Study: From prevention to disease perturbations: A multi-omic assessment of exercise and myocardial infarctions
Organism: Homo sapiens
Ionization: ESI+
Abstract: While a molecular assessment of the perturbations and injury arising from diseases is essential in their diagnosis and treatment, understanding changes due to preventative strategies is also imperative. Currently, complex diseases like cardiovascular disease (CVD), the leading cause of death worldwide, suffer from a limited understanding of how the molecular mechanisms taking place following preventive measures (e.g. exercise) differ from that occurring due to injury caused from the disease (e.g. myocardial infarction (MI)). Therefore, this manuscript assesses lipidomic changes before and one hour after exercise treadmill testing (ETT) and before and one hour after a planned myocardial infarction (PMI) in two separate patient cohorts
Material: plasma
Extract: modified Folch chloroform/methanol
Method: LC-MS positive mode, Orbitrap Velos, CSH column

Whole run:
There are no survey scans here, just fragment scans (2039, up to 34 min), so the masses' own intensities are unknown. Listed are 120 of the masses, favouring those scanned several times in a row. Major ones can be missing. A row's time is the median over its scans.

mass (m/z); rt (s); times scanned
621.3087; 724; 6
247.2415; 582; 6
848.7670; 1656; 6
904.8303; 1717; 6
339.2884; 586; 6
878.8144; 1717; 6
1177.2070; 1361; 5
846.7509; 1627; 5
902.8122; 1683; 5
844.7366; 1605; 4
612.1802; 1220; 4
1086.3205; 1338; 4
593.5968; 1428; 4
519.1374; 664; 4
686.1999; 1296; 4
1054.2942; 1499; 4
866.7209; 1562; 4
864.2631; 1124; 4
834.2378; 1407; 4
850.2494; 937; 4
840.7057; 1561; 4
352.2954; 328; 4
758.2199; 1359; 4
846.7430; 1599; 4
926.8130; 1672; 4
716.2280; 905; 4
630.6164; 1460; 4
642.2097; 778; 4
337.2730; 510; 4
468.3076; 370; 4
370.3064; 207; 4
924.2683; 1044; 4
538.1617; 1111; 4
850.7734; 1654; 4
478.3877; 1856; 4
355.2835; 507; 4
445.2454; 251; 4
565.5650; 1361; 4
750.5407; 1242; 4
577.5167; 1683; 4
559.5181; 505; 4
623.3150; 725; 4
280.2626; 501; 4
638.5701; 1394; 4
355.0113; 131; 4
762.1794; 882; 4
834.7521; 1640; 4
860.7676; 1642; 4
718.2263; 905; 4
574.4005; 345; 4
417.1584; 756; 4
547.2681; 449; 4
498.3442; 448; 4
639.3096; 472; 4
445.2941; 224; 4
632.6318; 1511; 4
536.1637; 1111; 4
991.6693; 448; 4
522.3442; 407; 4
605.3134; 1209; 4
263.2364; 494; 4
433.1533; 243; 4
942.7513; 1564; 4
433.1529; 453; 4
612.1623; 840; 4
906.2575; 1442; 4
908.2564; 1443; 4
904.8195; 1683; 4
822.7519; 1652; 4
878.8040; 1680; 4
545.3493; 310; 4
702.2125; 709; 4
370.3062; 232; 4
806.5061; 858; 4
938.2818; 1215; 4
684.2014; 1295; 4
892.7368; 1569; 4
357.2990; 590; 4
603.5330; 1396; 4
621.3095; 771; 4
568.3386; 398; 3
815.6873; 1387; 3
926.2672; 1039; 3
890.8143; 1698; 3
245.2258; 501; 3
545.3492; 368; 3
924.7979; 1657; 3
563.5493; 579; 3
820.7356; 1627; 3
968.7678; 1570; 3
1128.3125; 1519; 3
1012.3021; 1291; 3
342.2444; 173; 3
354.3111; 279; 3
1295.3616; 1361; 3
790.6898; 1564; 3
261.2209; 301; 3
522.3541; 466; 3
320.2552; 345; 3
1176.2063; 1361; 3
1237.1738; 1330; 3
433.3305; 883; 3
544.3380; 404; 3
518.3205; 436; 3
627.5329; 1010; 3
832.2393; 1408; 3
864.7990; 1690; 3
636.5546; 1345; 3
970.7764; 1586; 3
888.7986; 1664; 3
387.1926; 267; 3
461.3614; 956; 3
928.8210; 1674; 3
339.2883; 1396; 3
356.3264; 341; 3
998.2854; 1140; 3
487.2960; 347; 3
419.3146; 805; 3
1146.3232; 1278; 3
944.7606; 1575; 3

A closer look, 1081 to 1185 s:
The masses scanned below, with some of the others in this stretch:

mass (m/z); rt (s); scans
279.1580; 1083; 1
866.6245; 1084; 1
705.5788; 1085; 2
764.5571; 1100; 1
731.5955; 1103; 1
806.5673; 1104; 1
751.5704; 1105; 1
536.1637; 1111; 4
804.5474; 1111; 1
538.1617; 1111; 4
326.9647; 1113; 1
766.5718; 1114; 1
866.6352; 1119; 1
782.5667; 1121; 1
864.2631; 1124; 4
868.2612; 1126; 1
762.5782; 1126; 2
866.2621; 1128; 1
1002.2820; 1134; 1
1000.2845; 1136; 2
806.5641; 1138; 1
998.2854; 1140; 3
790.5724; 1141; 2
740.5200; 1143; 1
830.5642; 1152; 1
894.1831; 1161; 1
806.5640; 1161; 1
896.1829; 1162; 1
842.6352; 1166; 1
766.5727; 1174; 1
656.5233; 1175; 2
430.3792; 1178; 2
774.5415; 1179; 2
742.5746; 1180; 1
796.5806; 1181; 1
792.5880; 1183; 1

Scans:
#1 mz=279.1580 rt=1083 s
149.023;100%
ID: C16H23O4+; most likely C16H22O4 as [M+H]+. No structure assigned. Class: Benzene and substituted derivatives.
Assigned peaks: m/z 149.023 C8H5O3+ (loss of C8H18O)
Chance of each structure for C16H22O4 [M+H]+: Diisobutyl phthalate, CC(C)COC(=O)c1ccccc1C(=O)OCC(C)C 9% | Dibutyl phthalate, CCCCOC(=O)c1ccccc1C(=O)OCCCC 9% | Octyl hydrogen phthalate, CCCCCCCCOC(=O)c1ccccc1C(=O)O 7% | not listed 75%

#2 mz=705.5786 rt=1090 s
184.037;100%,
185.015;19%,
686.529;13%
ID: Candidate ion formulas, none certain: C40H82O7P+, score 0.12. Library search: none.

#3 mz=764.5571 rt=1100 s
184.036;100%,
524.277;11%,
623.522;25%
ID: Tentative composition C44H79NO7P+.
Assigned peaks: m/z 184.036 C4H11NO5P+ | m/z 524.277 C27H43NO7P+

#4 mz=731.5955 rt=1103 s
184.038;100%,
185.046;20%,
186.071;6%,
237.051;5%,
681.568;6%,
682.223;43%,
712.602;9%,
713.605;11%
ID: Tentative composition C41H82N2O6P+. The selected precursor is its M+2 isotope peak.

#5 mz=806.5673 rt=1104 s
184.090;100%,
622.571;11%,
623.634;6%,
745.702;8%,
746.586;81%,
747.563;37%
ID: Tentative composition C46H81NO8P+.

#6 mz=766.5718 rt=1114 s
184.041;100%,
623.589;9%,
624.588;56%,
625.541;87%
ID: Tentative composition C44H81NO7P+.

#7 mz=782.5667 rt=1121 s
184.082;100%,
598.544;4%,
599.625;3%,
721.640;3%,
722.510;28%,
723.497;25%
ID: Tentative composition C44H81NO8P+.

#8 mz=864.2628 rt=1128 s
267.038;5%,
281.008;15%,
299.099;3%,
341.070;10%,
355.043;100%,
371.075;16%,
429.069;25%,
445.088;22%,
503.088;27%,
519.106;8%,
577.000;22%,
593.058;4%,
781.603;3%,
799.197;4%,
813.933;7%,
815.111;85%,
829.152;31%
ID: Likely siloxane background ion. This scan alone may not settle the call.

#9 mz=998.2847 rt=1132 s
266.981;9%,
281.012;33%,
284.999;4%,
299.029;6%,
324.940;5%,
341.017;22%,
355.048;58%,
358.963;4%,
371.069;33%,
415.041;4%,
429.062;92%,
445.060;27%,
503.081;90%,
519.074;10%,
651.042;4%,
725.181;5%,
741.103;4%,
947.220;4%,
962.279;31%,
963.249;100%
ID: Likely siloxane background ion. This scan alone may not settle the call.

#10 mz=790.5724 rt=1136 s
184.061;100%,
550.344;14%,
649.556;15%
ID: Tentative composition C46H81NO7P+.
Assigned peaks: m/z 184.061 C8H10NO4+ | m/z 649.556 C44H73O3+ (loss of C2H8NO4P)

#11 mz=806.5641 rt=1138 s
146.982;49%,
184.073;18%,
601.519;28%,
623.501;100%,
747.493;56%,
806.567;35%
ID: Likely the lipid PC 36:3 (C44H82NO8P, [M+Na]+).
Assigned peaks: m/z 146.982 C2H5NaO4P+ | m/z 601.519 C39H69O4+ | m/z 747.493 C41H73NaO8P+ (loss of C3H9N) | m/z 806.567 C44H82NNaO8P+ (precursor)

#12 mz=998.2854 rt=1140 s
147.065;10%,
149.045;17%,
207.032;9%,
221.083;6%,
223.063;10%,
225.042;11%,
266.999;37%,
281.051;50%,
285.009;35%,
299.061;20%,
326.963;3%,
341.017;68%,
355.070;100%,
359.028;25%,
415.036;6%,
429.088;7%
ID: Fragments with one fitting formula: 149.045 C5H9O5+, 147.065 C6H11O4+. No formula scored well. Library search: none.

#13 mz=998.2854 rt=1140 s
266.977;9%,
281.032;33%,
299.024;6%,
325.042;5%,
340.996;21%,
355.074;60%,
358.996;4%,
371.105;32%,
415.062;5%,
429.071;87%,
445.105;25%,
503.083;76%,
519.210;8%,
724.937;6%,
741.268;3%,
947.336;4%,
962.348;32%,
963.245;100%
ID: Likely siloxane background ion. This scan alone may not settle the call.

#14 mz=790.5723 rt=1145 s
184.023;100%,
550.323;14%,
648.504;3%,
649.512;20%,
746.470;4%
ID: Tentative composition C46H81NO7P+. This scan alone may not settle the call.

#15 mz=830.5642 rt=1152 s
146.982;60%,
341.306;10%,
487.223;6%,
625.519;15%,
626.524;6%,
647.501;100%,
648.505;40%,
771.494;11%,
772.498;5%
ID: C46H82NNaO8P+; most likely C46H82NO8P as [M+Na]+. No structure assigned.
Assigned peaks: m/z 146.982 C2H5NaO4P+ | m/z 341.306 C21H41O3+ | m/z 487.223 C25H37NaO6P+ | m/z 625.519 C41H69O4+ | m/z 771.494 C43H73NaO8P+ (loss of C3H9N)

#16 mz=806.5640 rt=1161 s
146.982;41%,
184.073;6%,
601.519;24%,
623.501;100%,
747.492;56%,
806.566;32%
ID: Likely the lipid PC 36:3 (C44H82NO8P, [M+Na]+).
Assigned peaks: m/z 146.982 C2H5NaO4P+ | m/z 601.519 C39H69O4+ | m/z 747.492 C41H73NaO8P+ (loss of C3H9N) | m/z 806.566 C44H82NNaO8P+ (precursor)

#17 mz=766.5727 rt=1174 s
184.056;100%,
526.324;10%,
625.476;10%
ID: Tentative composition C44H81NO7P+.

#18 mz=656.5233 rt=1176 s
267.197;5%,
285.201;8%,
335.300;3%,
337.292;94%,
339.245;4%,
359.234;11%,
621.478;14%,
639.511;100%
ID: Ion formula C41H70NO5+; adduct and structure open. This scan alone may not settle the call.

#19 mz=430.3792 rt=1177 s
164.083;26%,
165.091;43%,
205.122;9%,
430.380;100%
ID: Candidate ion formulas, none certain: C25H53NO2P+, score 0.13. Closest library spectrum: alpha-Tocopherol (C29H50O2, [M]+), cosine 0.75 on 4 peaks; too weak to name it.

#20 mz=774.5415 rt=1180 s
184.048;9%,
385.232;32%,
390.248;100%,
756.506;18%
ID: Ion formula C45H77NO7P+; adduct and structure open. This scan alone may not settle the call.

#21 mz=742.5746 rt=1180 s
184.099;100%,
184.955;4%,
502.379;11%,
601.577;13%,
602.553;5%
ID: Tentative composition C42H81NO7P+. This scan alone may not settle the call.

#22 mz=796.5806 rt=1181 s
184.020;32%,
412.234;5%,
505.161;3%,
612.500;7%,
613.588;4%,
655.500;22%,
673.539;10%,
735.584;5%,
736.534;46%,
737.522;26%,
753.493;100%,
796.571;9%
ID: Tentative composition C45H83NO8P+. This scan alone may not settle the call. Some main peaks are unassigned, so the spectrum may be mixed.

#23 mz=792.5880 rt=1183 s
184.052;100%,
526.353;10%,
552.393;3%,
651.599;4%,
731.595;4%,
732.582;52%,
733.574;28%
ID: Tentative composition C46H83NO7P+. This scan alone may not settle the call.
Assigned peaks: m/z 732.582 C45H81O5P+• | m/z 733.574 C44H80NO5P+•

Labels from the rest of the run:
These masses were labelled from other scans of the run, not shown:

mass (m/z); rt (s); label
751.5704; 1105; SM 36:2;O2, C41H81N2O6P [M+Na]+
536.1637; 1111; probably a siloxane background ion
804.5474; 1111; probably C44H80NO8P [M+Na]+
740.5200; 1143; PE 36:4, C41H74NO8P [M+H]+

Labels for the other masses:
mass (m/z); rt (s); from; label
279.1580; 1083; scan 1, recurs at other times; probably C16H22O4 [M+H]+ (perhaps background, or a peak's tail)
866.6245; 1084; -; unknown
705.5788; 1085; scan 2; unknown
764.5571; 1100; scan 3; tentatively C44H79NO7P+
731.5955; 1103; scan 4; perhaps an isotope peak of C41H82N2O6P+
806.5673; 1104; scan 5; tentatively C46H81NO8P+
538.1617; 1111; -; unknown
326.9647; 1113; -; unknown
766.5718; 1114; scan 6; tentatively C44H81NO7P+
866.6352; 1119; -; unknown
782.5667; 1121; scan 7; tentatively C44H81NO8P+
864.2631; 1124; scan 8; probably a siloxane background ion
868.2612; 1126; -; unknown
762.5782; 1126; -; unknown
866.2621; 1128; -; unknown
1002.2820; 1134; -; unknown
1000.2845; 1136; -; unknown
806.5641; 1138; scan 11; likely PC 36:3, C44H82NO8P [M+Na]+
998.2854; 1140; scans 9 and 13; probably a siloxane background ion
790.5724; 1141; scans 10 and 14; tentatively C46H81NO7P+
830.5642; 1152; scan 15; probably C46H82NO8P [M+Na]+
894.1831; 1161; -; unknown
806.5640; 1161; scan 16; likely PC 36:3, C44H82NO8P [M+Na]+
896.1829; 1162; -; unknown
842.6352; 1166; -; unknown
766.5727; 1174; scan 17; tentatively C44H81NO7P+
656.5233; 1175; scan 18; probably C41H70NO5+
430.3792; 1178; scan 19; unknown
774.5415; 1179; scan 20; probably C45H77NO7P+
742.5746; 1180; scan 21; tentatively C42H81NO7P+
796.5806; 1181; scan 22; tentatively C45H83NO8P+ (the spectrum may be mixed)
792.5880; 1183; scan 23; tentatively C46H83NO7P+